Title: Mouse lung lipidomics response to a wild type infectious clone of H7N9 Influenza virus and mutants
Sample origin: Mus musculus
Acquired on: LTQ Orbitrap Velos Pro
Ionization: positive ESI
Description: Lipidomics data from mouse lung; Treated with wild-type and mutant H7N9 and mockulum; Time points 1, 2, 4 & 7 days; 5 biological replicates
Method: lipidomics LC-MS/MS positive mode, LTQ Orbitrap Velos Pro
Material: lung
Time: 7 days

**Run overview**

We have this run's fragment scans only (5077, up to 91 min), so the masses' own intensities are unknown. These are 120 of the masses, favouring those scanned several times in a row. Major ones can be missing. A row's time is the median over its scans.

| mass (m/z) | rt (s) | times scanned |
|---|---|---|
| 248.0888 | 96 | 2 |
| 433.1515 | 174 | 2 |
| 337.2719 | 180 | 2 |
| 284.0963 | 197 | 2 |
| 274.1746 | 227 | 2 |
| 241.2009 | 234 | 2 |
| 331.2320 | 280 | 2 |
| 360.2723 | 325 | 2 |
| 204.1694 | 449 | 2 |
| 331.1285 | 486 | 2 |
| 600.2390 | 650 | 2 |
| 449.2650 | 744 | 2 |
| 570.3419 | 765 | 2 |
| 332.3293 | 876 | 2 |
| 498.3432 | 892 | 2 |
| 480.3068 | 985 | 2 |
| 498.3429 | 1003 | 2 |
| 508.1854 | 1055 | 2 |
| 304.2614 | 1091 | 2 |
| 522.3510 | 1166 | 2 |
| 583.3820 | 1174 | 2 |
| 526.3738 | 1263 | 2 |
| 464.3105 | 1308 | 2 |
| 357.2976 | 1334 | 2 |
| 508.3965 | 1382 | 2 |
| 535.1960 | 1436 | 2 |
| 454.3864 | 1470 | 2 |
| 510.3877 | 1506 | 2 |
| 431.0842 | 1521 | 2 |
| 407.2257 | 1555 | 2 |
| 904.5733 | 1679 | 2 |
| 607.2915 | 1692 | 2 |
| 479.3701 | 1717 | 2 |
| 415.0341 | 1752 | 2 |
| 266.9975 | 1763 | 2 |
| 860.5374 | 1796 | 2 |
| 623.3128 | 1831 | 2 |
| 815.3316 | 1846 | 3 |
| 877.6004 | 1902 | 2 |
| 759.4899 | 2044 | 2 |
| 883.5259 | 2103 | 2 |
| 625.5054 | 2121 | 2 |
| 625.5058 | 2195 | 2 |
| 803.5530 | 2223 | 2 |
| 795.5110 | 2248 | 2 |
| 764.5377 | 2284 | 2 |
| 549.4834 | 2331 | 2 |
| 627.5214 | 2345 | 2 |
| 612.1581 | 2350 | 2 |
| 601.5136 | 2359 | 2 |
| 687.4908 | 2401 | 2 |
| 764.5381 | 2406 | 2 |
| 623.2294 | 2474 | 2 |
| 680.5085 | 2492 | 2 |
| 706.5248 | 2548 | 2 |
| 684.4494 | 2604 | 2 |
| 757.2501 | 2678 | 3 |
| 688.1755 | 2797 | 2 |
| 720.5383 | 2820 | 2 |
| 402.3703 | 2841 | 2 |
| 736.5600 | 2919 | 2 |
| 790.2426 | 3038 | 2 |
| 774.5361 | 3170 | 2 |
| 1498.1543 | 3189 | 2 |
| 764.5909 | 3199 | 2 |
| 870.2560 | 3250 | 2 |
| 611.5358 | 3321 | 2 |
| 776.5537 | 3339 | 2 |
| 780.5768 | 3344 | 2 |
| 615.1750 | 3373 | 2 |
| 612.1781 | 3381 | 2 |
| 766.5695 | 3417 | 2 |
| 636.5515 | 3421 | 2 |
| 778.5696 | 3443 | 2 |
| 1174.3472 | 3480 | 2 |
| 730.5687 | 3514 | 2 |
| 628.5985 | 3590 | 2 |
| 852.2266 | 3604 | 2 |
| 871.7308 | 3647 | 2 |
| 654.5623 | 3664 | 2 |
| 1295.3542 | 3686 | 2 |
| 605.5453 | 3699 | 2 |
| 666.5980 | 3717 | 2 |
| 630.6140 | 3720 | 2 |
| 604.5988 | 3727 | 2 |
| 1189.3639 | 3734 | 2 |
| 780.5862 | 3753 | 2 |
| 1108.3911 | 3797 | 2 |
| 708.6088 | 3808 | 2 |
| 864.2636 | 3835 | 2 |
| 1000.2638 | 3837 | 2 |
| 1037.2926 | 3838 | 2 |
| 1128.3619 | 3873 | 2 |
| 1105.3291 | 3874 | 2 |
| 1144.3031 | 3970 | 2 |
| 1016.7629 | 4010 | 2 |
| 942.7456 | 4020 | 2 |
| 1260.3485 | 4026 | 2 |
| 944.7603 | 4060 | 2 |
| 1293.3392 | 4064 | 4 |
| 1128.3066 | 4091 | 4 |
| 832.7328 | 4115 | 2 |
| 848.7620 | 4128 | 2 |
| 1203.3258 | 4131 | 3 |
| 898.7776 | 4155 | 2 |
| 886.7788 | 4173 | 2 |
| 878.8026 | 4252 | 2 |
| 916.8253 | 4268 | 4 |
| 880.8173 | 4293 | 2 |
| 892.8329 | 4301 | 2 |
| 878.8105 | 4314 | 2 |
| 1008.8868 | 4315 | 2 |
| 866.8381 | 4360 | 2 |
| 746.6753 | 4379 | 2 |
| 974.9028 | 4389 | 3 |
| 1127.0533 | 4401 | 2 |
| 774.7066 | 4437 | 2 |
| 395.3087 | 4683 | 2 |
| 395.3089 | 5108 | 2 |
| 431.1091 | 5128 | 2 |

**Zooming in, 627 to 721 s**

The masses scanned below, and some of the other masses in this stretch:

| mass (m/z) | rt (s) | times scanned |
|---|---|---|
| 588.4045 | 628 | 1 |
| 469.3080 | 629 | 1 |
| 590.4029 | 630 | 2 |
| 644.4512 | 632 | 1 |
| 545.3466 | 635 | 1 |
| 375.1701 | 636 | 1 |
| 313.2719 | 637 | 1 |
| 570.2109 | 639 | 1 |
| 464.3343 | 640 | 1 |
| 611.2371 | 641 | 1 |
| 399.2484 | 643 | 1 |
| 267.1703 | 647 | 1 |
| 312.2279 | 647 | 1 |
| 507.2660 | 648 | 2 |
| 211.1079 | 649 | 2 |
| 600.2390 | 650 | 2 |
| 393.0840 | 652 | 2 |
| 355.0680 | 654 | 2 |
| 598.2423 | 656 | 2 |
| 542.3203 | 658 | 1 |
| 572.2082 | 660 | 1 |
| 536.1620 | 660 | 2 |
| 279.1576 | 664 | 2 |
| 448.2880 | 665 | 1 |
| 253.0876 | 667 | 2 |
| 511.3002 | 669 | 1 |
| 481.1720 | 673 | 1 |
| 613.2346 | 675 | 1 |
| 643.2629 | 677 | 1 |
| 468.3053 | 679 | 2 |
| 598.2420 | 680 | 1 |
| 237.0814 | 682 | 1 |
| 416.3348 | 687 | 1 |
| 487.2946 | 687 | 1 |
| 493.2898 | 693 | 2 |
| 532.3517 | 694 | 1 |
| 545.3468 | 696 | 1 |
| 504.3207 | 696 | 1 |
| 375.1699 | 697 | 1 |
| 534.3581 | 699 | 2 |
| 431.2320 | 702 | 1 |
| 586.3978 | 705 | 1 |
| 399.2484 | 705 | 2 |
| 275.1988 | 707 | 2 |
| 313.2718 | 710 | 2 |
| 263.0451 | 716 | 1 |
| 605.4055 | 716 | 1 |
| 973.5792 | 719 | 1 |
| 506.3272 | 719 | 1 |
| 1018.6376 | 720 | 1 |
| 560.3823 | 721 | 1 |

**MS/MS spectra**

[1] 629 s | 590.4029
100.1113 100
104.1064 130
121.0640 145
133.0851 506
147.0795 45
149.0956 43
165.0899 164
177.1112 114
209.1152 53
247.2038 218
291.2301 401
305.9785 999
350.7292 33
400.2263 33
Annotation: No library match. No formula scored well. By mass alone: 133.0851 C6H13O3+, 121.0640 C8H9O+, 104.1064 C5H14NO+, 100.1113 C6H14N+. Often a marker: 133.0851 (polyethylene glycol unit); isomers are possible.

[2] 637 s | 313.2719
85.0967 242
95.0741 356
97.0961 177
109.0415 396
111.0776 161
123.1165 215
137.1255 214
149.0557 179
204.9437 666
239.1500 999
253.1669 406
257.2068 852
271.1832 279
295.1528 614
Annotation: Tentative composition C19H37O3+. This spectrum alone may not be enough to confirm it. Some main peaks are unassigned, so the spectrum may be mixed.

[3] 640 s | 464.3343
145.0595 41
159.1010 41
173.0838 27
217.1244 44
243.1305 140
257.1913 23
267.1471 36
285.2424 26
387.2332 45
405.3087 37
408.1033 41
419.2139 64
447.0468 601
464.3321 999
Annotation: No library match. No formula scored well. By mass alone: 159.1010 C8H15O3+, 145.0595 C5H9N2O3+.

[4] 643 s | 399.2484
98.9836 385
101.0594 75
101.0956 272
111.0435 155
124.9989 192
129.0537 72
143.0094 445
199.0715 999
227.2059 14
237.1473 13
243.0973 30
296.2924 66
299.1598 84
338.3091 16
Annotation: [M+H]+ of C18H39O7P; probably Tri(butoxyethyl)phosphate, CCCCOCCOP(=O)(OCCOCCCC)OCCOCCCC or a near isomer. Likely class: Organic phosphoric acids and derivatives.
Structure candidates for C18H39O7P [M+H]+, most likely first:
  Tri(butoxyethyl)phosphate, CCCCOCCOP(=O)(OCCOCCCC)OCCOCCCC, p=0.45
  not listed, p=0.55
Fragment ions:
  98.9836 = H4O4P+
  101.0594 = C5H9O2+
  101.0956 = C6H13O+
  111.0435 = C6H7O2+
  124.9989 = C2H6O4P+
  129.0537 = C6H9O3+
  143.0094 = C2H8O5P+
  199.0715 = C6H16O5P+
  299.1598 = C12H28O6P+

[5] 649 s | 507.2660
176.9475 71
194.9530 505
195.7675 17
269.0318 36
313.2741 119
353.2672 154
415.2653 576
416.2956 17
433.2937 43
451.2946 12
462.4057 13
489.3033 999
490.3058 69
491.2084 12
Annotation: The ion is C22H45NaO9P+. A better scan would help confirm this.

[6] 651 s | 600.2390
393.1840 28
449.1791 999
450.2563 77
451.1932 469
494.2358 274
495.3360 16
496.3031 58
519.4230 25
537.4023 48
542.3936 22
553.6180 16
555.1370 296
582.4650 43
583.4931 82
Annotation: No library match. Ranked ion formulas (unconfirmed): C31H38NO11+ 0.34.

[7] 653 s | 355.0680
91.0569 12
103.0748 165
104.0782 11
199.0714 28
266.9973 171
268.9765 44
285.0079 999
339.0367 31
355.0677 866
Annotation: Reads as siloxane background ion.

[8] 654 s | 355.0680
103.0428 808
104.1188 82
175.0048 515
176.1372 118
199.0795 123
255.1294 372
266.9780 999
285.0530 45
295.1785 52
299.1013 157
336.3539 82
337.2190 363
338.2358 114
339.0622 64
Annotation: Reads as siloxane background ion. A better scan would help confirm this.

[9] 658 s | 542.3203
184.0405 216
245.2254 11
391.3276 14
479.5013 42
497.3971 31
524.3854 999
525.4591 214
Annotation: The ion is C28H49NO7P+. A better scan would help confirm this. Some main peaks are unassigned, so the spectrum may be mixed.

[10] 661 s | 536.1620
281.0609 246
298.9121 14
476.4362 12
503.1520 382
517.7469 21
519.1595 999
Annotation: Reads as siloxane background ion. A better scan would help confirm this.

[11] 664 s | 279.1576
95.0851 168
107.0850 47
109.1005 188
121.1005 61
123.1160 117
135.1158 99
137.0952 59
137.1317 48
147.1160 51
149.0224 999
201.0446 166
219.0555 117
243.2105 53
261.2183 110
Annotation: Likely formula C16H22O4 ([M+H]+, ion C16H23O4+). Likely class: Benzene and substituted derivatives.
Fragment ions:
  95.0851 = C7H11+
  107.0850 = C8H11+
  109.1005 = C8H13+
  121.1005 = C9H13+
  123.1160 = C9H15+
  135.1158 = C10H15+
  137.0952 = C9H13O+
  137.1317 = C10H17+
  147.1160 = C11H15+
  149.0224 = C8H5O3+

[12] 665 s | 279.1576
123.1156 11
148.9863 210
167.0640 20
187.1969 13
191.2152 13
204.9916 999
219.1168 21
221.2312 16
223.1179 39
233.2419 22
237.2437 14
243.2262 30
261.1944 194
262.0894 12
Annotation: The ion is C16H23O4+. A better scan would help confirm this. Some main peaks are unassigned, so the spectrum may be mixed.

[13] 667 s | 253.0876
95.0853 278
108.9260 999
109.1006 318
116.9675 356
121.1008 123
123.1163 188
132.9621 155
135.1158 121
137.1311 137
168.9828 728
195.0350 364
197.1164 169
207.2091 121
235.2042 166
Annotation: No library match. No formula scored well. By mass alone: 135.1158 C10H15+, 123.1163 C9H15+, 121.1008 C9H13+, 109.1006 C8H13+, 95.0853 C7H11+.

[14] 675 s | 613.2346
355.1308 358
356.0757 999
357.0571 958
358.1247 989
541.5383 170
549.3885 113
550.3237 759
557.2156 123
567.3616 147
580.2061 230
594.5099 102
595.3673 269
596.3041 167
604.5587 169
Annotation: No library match. Ranked ion formulas (unconfirmed): C31H37N2O11+ 0.10.

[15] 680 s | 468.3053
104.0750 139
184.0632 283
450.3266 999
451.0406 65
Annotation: The ion is C22H47NO7P+. A better scan would help confirm this. Some main peaks are unassigned, so the spectrum may be mixed.

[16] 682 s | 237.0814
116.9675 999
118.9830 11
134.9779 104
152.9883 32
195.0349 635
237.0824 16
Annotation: Reads as inorganic or metal-containing ion.

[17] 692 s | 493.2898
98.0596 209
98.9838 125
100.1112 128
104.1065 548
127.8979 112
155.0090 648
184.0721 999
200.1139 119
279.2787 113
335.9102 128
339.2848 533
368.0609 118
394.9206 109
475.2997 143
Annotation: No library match. No formula scored well. By mass alone: 104.1065 C5H14NO+, 100.1112 C6H14N+, 98.0596 C5H8NO+. Often a marker: 104.1065 (choline); isomers are possible.

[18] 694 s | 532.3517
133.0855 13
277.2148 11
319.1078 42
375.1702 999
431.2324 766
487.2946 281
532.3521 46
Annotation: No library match. Ranked ion formulas (unconfirmed): C31H51NO4P+ 0.40. Neutral losses: C2H7N to 487.2946.

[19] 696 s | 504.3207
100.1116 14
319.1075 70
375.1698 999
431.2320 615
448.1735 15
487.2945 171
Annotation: Tentative composition C29H47NO4P+.
Structure candidates for C29H43O4P [M+NH4]+, most likely first:
  CC(C)(C)c1cc2c(c(C(C)(C)C)c1)OP(=O)(O)Oc1c(cc(C(C)(C)C)cc1C(C)(C)C)C2, p=0.46
  not listed, p=0.54
Fragment ions:
  319.1075 = C17H20O4P+
  375.1698 = C21H28O4P+
  431.2320 = C25H36O4P+ (C4H11N lost)
  487.2945 = C29H44O4P+ (NH3 lost)

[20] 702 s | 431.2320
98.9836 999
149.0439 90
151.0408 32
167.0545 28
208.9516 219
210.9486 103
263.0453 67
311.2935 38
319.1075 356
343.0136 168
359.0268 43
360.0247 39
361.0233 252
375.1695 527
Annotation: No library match. No formula scored well. Neutral losses: C4H8 to 375.1695. By mass alone: 149.0439 C5H9O5+.

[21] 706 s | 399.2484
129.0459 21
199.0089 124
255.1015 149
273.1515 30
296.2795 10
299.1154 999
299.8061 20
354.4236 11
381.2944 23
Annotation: The ion is C18H40O7P+. A better scan would help confirm this. Some main peaks are unassigned, so the spectrum may be mixed.

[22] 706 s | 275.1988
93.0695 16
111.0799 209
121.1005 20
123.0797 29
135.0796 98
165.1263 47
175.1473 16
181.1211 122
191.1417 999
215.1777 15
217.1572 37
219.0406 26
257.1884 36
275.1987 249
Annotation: The ion is C18H27O2+.
Fragment ions:
  111.0799 = C7H11O+
  135.0796 = C9H11O+
  165.1263 = C11H17O+
  181.1211 = C11H17O2+ (C7H10 lost)
  191.1417 = C13H19O+ (C5H8O lost)
  275.1987 = C18H27O2+ (precursor)

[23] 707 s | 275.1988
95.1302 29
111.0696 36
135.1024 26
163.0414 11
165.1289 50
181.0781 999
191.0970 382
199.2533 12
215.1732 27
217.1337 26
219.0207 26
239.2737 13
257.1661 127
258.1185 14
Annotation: The ion is C18H27O2+. A better scan would help confirm this. Some main peaks are unassigned, so the spectrum may be mixed.

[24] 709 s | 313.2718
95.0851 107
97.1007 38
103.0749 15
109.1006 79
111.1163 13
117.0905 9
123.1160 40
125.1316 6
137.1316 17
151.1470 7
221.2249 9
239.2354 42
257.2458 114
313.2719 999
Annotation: The ion is C19H37O3+. Likely class: Glycerolipids.
Fragment ions:
  95.0851 = C7H11+
  97.1007 = C7H13+
  103.0749 = C5H11O2+
  109.1006 = C8H13+
  111.1163 = C8H15+
  117.0905 = C6H13O2+
  123.1160 = C9H15+
  125.1316 = C9H17+
  137.1316 = C10H17+
  151.1470 = C11H19+
  221.2249 = C16H29+ (C3H8O3 lost)
  239.2354 = C16H31O+ (C3H6O2 lost)
  257.2458 = C16H33O2+ (C3H4O lost)
  313.2719 = C19H37O3+ (precursor)

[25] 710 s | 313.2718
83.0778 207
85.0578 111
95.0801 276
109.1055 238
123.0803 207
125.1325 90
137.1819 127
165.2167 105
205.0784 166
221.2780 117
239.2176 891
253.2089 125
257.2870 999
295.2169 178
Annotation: Tentative composition C19H37O3+. Some main peaks are unassigned, so the spectrum may be mixed.

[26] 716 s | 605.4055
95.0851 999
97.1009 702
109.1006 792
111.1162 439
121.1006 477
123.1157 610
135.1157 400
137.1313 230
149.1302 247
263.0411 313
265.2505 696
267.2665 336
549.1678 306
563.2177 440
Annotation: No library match. No formula scored well. By mass alone: 137.1313 C10H17+, 135.1157 C10H15+, 123.1157 C9H15+, 121.1006 C9H13+, 111.1162 C8H15+, 109.1006 C8H13+, 97.1009 C7H13+, 95.0851 C7H11+.

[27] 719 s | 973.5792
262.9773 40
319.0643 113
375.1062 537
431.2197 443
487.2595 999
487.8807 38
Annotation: Tentative composition C58H87O8P2+. Another ion of the same compound would help confirm this.
Fragment ions:
  431.2197 = C28H31O4+

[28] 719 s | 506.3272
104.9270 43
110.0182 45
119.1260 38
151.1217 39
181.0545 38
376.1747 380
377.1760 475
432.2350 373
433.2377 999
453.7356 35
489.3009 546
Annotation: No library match. Ranked ion formulas (unconfirmed): C29H48NO4S+ 0.21. Neutral losses: NH3 to 489.3009.

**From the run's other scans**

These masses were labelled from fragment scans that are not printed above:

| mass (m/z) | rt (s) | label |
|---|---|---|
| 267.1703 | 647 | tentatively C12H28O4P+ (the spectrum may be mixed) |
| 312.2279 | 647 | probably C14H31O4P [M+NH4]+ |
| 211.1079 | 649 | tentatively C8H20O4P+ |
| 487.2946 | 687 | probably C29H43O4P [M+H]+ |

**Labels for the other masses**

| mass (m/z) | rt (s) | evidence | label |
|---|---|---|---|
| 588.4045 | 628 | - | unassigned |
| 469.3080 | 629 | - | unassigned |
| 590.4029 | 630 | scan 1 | unassigned |
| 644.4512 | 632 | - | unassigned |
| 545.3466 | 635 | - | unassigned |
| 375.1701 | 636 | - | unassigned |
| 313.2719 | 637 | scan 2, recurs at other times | tentatively C19H37O3+ (the spectrum may be mixed) (perhaps background, or a peak's tail) |
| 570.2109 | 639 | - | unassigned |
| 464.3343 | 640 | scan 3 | unassigned |
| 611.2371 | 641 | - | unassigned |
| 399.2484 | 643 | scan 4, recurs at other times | likely Tri(butoxyethyl)phosphate or an isomer, C18H39O7P [M+H]+, usually a lab contaminant (perhaps background, or a peak's tail) |
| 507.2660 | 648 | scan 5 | probably C22H45NaO9P+ |
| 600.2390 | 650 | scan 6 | unassigned |
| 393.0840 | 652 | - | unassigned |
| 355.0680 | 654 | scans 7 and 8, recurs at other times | probably a siloxane background ion (perhaps background, or a peak's tail) |
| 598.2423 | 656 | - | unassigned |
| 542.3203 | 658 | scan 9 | probably C28H49NO7P+ (the spectrum may be mixed) |
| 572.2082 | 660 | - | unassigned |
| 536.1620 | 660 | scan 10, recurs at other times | probably a siloxane background ion (perhaps background, or a peak's tail) |
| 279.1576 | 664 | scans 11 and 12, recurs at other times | probably C16H22O4 [M+H]+ (perhaps background, or a peak's tail) |
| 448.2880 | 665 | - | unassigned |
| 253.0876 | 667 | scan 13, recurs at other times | unassigned (perhaps background, or a peak's tail) |
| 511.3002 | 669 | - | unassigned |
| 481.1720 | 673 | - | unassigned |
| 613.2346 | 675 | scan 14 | unassigned |
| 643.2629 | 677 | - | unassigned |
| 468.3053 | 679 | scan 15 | probably C22H47NO7P+ (the spectrum may be mixed) |
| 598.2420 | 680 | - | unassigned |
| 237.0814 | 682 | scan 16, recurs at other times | probably an inorganic or metal-containing ion (perhaps background, or a peak's tail) |
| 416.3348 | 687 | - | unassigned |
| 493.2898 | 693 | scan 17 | unassigned |
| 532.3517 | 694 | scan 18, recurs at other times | unassigned (perhaps background, or a peak's tail) |
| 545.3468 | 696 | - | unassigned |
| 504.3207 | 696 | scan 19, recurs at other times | tentatively C29H47NO4P+ (perhaps background, or a peak's tail) |
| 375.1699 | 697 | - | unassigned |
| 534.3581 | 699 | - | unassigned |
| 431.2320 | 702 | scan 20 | unassigned |
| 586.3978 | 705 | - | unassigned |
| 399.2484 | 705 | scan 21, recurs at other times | probably C18H40O7P+ (the spectrum may be mixed) (perhaps background, or a peak's tail) |
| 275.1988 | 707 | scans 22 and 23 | C18H27O2+ |
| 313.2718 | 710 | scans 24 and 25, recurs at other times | C19H37O3+ (perhaps background, or a peak's tail) |
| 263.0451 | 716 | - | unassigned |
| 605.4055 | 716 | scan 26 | unassigned |
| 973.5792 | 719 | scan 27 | tentatively C58H87O8P2+ |
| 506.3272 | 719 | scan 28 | unassigned |
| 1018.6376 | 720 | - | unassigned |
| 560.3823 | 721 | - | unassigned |